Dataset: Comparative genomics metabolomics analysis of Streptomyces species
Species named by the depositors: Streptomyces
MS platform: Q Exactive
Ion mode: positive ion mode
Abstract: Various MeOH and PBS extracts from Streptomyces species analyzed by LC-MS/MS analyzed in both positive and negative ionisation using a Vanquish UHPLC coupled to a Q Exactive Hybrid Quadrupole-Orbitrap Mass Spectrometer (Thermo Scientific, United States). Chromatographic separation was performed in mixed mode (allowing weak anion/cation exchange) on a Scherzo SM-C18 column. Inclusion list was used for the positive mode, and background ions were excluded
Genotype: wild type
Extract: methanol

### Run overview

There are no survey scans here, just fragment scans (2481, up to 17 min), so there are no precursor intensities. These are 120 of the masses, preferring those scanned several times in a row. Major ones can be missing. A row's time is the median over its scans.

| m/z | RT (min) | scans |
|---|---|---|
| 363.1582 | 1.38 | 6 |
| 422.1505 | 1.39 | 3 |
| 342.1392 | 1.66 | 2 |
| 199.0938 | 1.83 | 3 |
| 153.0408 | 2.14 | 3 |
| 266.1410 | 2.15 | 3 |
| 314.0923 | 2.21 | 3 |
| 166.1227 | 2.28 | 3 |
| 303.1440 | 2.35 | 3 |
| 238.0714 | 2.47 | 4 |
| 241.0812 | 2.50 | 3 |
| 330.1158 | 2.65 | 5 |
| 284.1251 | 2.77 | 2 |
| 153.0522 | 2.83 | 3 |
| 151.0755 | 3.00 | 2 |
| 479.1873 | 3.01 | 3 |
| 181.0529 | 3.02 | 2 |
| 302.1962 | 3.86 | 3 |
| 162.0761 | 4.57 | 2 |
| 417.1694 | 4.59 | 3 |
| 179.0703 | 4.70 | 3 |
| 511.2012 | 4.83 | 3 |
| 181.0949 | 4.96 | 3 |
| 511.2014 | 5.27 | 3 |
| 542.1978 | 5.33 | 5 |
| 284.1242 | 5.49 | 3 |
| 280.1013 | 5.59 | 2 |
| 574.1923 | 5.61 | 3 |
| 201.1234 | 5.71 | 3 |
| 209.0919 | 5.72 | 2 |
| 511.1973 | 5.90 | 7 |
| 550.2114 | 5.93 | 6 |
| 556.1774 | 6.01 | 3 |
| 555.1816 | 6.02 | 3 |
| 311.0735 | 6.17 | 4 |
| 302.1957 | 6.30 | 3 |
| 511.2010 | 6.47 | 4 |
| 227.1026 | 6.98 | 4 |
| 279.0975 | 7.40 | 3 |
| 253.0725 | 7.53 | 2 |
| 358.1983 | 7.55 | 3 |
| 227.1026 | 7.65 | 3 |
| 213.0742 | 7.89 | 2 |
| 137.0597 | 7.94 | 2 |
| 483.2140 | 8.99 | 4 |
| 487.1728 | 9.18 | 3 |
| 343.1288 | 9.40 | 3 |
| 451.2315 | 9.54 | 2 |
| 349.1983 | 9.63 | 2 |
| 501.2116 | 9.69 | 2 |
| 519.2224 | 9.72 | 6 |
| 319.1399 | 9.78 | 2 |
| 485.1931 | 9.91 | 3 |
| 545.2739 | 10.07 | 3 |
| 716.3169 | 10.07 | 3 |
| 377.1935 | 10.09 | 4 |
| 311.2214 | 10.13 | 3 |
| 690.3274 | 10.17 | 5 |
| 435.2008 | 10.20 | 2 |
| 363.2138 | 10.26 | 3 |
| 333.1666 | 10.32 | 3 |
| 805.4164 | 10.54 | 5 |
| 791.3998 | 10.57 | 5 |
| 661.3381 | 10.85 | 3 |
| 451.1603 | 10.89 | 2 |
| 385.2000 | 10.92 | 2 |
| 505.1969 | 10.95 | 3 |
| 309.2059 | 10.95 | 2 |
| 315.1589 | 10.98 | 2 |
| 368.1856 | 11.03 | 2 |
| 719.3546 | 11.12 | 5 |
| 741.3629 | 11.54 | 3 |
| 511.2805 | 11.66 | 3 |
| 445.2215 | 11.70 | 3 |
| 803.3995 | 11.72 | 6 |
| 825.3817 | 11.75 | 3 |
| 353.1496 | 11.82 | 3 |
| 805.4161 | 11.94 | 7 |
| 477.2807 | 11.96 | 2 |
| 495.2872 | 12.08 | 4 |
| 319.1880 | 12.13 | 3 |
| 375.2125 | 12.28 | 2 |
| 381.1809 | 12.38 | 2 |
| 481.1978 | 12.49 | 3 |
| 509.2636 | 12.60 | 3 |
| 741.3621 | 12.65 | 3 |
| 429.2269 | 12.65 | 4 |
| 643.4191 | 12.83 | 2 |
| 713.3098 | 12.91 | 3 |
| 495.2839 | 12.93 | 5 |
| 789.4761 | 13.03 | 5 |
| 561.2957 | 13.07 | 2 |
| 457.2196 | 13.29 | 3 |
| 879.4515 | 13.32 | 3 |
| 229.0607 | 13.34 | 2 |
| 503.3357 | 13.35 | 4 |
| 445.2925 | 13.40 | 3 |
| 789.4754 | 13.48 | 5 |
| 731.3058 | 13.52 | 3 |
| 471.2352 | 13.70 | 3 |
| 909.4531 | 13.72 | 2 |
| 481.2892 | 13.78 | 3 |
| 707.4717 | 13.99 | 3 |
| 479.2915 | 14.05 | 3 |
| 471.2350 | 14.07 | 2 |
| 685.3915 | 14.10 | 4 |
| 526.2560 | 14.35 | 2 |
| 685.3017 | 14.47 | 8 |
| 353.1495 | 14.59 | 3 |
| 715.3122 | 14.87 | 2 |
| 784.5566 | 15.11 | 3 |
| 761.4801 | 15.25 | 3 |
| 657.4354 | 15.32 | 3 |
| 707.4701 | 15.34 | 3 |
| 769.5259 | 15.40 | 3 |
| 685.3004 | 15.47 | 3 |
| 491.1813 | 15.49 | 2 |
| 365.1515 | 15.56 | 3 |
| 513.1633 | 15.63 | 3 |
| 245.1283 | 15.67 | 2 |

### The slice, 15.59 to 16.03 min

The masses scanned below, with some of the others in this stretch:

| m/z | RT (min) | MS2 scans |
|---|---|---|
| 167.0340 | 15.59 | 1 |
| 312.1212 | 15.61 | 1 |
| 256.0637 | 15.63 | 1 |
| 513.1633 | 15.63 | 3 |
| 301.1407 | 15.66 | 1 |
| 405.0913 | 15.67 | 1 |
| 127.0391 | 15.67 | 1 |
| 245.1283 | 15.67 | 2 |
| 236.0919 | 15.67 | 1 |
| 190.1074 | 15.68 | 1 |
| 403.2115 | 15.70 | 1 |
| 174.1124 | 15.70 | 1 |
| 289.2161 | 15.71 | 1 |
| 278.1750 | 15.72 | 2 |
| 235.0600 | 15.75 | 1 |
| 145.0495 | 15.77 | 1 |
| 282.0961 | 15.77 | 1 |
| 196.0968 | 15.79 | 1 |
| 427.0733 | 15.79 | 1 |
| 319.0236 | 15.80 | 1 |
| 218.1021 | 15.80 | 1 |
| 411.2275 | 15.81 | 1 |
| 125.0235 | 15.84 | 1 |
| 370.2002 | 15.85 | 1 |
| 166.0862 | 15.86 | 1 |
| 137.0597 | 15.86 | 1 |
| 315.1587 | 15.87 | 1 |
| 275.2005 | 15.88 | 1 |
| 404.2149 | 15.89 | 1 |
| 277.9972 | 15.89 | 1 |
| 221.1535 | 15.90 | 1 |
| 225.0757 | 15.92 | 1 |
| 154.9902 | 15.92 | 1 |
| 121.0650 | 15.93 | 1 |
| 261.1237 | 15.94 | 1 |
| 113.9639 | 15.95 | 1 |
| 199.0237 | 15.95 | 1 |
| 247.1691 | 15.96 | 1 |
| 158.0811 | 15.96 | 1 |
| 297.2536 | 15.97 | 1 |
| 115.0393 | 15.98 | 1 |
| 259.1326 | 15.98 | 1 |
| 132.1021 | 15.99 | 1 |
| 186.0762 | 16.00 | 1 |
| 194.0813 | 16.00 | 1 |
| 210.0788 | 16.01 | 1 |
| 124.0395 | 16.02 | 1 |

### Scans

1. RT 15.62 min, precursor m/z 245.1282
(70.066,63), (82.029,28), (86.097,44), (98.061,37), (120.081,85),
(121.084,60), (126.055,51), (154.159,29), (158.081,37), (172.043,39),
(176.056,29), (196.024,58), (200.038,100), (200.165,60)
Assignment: Ion formula probably C14H17N2O2+. Some main peaks are unassigned, so the spectrum may be mixed.

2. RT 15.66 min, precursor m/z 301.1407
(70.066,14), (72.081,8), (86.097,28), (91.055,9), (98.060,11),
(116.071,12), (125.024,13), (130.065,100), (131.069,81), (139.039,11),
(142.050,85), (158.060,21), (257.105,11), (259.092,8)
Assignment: Precursor loses C8H13NO5 to 98.060. By mass alone: 142.050 C6H8NO3+, 130.065 C9H8N+, 125.024 C6H5O3+, 116.071 C5H10NO2+, 86.097 C5H12N+.

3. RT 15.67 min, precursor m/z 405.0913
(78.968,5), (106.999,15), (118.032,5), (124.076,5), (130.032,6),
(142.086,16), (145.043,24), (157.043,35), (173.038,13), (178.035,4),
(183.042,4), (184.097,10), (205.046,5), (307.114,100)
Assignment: Precursor loses H3PO4 to 307.114. [M+H]+ of C12H25N2O7PS2, probably CSSCCNC(=O)CCNC(=O)C(O)C(C)(C)COP(=O)(O)O. (p = 0.74).
Candidates for C12H25N2O7PS2 [M+H]+, with the chance of each:
- CSSCCNC(=O)CCNC(=O)C(O)C(C)(C)COP(=O)(O)O, p=0.74
- not listed, p=0.26

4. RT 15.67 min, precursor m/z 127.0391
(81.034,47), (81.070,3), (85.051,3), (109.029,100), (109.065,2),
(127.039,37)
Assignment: Assigned product ions: 109.029 C6H5O2+, 81.034 C5H5O+. Composition C6H7O3+; not identified further. (p = 1.00)

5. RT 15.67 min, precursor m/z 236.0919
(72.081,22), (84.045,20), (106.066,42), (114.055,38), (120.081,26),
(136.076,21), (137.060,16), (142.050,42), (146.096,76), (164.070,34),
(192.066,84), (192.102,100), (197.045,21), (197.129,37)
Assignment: Precursor loses CO2 to 192.102. Likely formula C12H13NO4 ([M+H]+, ion C12H14NO4+). (p = 0.72).
Candidates for C12H13NO4 [M+H]+, with the chance of each:
- 2-phenyl-2-(prop-2-enoxycarbonylamino)acetic acid, C=CCOC(=O)NC(C(=O)O)c1ccccc1, p=0.26
- not listed, p=0.74

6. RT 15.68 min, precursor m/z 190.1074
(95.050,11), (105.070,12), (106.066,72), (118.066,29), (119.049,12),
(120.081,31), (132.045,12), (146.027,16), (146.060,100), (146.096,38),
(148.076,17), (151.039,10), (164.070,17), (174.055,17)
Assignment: Composition C8H16NO4+; not identified further. Some main peaks are unassigned, so the spectrum may be mixed.

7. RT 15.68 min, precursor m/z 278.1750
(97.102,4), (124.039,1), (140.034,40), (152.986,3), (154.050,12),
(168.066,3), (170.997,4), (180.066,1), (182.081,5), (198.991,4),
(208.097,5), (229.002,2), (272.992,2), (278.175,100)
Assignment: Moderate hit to 2-hydroxy-6,6a,8,10-tetramethyl-6,7,8,9,10,10a-hexahydroisochromeno[4,3-c]pyridin-1-one, O1c2ccn(O)c(=O)c2C2C(C)CC(C)CC2(C)C1C; C16H23NO3 as [M+H]+. The formula is firmer than the structure.

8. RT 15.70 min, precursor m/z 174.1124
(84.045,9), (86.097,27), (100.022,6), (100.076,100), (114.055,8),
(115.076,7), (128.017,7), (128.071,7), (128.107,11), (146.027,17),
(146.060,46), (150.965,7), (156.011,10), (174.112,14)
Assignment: Likely formula C8H15NO3 ([M+H]+, ion C8H16NO3+). (p = 0.94)

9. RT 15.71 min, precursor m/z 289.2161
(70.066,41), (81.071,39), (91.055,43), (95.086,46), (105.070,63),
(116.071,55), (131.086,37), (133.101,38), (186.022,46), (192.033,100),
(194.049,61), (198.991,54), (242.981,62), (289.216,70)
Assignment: By mass alone: 133.101 C10H13+, 131.086 C10H11+, 105.070 C8H9+, 95.086 C7H11+, 91.055 C7H7+.

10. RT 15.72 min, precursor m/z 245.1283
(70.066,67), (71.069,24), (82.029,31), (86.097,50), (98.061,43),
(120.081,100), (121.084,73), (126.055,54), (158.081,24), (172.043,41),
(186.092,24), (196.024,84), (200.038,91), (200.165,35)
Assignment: Assigned product ions: 126.055 C6H8NO2+, 120.081 C8H10N+, 70.066 C4H8N+. Likely formula C14H16N2O2 ([M+H]+, ion C14H17N2O2+). Some main peaks are unassigned, so the spectrum may be mixed.

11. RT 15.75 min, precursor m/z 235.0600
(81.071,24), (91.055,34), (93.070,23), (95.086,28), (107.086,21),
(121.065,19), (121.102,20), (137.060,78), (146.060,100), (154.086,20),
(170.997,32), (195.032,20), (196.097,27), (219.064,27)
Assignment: Ion formula probably C12H11O5+.

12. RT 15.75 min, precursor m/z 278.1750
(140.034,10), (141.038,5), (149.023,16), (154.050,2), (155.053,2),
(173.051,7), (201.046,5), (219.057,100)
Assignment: Ion formula probably C16H24NO3+. Some main peaks are unassigned, so the spectrum may be mixed.

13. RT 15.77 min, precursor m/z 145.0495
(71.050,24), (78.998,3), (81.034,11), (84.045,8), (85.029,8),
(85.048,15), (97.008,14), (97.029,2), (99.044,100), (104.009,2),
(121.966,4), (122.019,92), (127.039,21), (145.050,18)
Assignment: Composition C6H9O4+; not identified further. (p = 1.00)

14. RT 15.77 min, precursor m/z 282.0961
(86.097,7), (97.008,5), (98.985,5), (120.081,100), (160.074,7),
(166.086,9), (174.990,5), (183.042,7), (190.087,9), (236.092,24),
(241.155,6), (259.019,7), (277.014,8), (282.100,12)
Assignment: Precursor loses CH2O2 to 236.092. Assigned product ions: 236.092 C11H11N5Na+, 166.086 C9H12NO2+, 120.081 C8H10N+. Ion formula probably C12H13N5NaO2+. (p = 0.57)

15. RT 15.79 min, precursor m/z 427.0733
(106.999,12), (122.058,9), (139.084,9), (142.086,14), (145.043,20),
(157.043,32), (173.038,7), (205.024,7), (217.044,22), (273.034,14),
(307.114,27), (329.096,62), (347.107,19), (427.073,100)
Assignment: Precursor loses HPO3 to 347.107, H3PO4 to 329.096. Tentatively CSSCCNC(=O)CCNC(=O)C(O)C(C)(C)COP(=O)(O)O (C12H25N2O7PS2, [M+Na]+). This ion alone may not settle the call. (p = 0.52)

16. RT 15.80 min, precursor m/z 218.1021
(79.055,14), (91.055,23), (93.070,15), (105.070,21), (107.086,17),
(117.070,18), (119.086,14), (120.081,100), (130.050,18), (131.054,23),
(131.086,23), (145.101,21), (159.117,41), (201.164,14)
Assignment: Ion formula probably C9H16NO5+. (p = 0.60)

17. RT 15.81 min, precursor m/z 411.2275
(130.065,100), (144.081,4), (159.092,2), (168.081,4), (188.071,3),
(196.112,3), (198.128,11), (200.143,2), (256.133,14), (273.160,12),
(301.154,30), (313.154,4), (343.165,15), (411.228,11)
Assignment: Precursor loses C5H8 to 343.165. Fragment formulas: 301.154 C17H21N2O3+, 130.065 C9H8N+. [M+H]+ of C24H30N2O4; a weak lead is C=CC(C)(C)C12CC3C(=O)OC(CC(C)C)C(=O)N3C1N(C(C)=O)c1ccccc12 or something close to it. (p = 0.50). Class: Carboxylic acids and derivatives.
Candidates for C24H30N2O4 [M+H]+, with the chance of each:
- C=CC(C)(C)C12CC3C(=O)OC(CC(C)C)C(=O)N3C1N(C(C)=O)c1ccccc12, p=0.29
- not listed, p=0.71

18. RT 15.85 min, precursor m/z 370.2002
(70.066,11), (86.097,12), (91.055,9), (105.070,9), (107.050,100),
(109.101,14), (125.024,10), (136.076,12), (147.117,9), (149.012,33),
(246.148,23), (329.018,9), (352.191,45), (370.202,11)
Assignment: By mass alone: 136.076 C8H10NO+, 125.024 C6H5O3+, 109.101 C8H13+, 107.050 C7H7O+, 86.097 C5H12N+.

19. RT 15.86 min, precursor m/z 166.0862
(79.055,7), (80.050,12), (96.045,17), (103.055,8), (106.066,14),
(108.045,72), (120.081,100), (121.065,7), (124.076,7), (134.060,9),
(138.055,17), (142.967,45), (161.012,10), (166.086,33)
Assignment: Likely formula C9H11NO2 ([M+H]+, ion C9H12NO2+). (p = 0.95).
Candidates for C9H11NO2 [M+H]+, with the chance of each:
- Phenylalanine, NC(Cc1ccccc1)C(=O)O, p=0.32
- not listed, p=0.68

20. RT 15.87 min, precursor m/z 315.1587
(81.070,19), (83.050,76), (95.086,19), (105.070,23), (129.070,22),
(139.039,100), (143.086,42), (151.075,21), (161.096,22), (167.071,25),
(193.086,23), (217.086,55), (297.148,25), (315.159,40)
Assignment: Composition C19H23O4+; not identified further. (p = 0.99)

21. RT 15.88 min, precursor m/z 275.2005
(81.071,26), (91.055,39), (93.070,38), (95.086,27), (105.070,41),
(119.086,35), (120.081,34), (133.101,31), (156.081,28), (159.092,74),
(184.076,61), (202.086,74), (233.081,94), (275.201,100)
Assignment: By mass alone: 133.101 C10H13+, 119.086 C9H11+, 105.070 C8H9+, 93.070 C7H9+, 91.055 C7H7+.

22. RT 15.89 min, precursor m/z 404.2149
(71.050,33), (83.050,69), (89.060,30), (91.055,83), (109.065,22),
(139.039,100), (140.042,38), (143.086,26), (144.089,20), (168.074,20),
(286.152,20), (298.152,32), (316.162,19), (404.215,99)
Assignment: By mass alone: 143.086 C11H11+, 139.039 C7H7O3+, 91.055 C7H7+, 89.060 C4H9O2+, 83.050 C5H7O+.

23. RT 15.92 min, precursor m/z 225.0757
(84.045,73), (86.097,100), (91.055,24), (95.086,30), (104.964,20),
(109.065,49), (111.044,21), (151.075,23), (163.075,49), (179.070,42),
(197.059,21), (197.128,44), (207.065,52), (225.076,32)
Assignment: Precursor loses H2O to 207.065, CH2O2 to 179.070, C2H2O3 to 151.075. By mass alone: 111.044 C6H7O2+, 109.065 C7H9O+, 95.086 C7H11+, 91.055 C7H7+.

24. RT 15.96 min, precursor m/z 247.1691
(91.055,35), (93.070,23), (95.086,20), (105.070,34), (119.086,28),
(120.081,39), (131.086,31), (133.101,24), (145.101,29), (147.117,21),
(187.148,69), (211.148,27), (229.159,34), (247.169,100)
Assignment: Precursor loses H2O to 229.159, 2 H2O to 211.148, C2H4O2 to 187.148. By mass alone: 145.101 C11H13+, 131.086 C10H11+, 119.086 C9H11+, 105.070 C8H9+, 91.055 C7H7+.

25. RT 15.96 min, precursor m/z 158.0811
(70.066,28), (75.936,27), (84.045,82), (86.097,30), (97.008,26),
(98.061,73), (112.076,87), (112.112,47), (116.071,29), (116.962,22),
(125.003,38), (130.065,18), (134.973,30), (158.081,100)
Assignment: Peaks explained: 112.076 C6H10NO+, 98.061 C5H8NO+, 86.097 C5H12N+, 84.045 C4H6NO+. Composition C7H12NO3+; not identified further. (p = 1.00).
Candidates for C7H11NO3 [M+H]+, with the chance of each:
- Paramethadione, CCC1(C)OC(=O)N(C)C1=O, p=0.24
- not listed, p=0.76

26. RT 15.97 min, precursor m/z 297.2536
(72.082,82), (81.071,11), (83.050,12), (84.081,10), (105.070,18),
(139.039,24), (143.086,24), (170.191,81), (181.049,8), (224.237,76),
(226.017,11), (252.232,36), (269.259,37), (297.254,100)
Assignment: Precursor loses CO to 269.259, CH3NO to 252.232. Likely formula C17H32N2O2 ([M+H]+, ion C17H33N2O2+). (p = 0.80) Class: Carboxylic acids and derivatives.

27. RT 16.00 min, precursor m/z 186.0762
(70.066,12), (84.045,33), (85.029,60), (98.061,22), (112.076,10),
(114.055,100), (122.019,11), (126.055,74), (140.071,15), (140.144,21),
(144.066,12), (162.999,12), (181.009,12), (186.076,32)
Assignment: Composition C8H12NO4+; not identified further. (p = 1.00)

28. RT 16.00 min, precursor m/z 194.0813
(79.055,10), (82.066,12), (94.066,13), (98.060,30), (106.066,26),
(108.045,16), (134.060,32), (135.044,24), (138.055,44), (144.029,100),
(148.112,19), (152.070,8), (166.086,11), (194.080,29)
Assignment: Precursor loses CO to 166.086, C2H4O2 to 134.060. Composition C10H12NO3+; not identified further. (p = 0.99)

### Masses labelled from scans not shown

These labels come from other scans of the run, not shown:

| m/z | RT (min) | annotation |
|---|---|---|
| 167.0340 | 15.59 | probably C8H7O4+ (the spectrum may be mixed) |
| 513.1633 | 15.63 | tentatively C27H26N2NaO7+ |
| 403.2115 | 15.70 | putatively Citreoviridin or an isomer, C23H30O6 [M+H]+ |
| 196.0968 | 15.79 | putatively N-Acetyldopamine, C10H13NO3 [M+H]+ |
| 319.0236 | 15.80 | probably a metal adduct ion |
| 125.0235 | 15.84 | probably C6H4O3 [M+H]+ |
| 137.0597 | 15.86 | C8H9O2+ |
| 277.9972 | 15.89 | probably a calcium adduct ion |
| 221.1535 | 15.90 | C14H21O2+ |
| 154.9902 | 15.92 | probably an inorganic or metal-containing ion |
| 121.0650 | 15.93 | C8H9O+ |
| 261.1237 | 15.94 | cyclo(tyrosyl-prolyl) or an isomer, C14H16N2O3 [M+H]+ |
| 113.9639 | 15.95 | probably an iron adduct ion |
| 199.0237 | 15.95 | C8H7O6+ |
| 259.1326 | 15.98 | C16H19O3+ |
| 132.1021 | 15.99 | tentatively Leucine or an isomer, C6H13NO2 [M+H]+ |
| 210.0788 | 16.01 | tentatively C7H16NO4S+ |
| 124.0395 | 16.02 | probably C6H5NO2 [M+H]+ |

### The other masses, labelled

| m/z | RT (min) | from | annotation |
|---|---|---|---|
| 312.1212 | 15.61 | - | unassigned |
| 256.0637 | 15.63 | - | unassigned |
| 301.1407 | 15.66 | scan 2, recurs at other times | unassigned (perhaps background, or a peak's tail) |
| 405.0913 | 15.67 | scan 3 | likely CSSCCNC(=O)CCNC(=O)C(O)C(C)(C)COP(=O)(O)O, C12H25N2O7PS2 [M+H]+ |
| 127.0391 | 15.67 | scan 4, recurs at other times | C6H7O3+ (perhaps background, or a peak's tail) |
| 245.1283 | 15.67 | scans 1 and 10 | probably C14H16N2O2 [M+H]+ (the spectrum may be mixed) |
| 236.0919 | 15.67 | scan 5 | probably C12H13NO4 [M+H]+ |
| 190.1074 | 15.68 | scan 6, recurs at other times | probably C8H16NO4+ (the spectrum may be mixed) (perhaps background, or a peak's tail) |
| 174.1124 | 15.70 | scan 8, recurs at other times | probably C8H15NO3 [M+H]+ (perhaps background, or a peak's tail) |
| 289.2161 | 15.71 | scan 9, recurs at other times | unassigned (perhaps background, or a peak's tail) |
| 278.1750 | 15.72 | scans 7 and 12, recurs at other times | tentatively 2-hydroxy-6,6a,8,10-tetramethyl-6,7,8,9,10,10a-hexahydroisochromeno[4,3-c]pyridin-1-one or an isomer, C16H23NO3 [M+H]+ (perhaps background, or a peak's tail) |
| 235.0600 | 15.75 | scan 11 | tentatively C12H11O5+ |
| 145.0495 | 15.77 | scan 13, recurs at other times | C6H9O4+ (perhaps background, or a peak's tail) |
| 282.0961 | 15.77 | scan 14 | tentatively C12H13N5NaO2+ |
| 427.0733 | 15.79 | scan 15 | tentatively CSSCCNC(=O)CCNC(=O)C(O)C(C)(C)COP(=O)(O)O, C12H25N2O7PS2 [M+Na]+ |
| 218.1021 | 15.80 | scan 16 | tentatively C9H16NO5+ |
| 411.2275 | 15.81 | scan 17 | tentatively C=CC(C)(C)C12CC3C(=O)OC(CC(C)C)C(=O)N3C1N(C(C)=O)c1ccccc12 or an isomer, C24H30N2O4 [M+H]+ |
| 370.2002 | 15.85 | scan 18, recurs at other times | unassigned (perhaps background, or a peak's tail) |
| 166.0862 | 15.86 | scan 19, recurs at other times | probably C9H11NO2 [M+H]+ (perhaps background, or a peak's tail) |
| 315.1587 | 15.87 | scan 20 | C19H23O4+ |
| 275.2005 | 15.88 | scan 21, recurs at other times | unassigned (perhaps background, or a peak's tail) |
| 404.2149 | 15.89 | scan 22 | unassigned |
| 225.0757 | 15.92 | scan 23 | unassigned |
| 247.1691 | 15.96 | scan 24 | unassigned |
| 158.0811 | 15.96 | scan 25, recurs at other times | C7H12NO3+ (perhaps background, or a peak's tail) |
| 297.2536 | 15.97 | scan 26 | probably C17H32N2O2 [M+H]+ |
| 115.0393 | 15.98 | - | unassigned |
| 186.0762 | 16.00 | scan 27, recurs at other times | C8H12NO4+ (perhaps background, or a peak's tail) |
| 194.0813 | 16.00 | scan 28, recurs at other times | C10H12NO3+ (perhaps background, or a peak's tail) |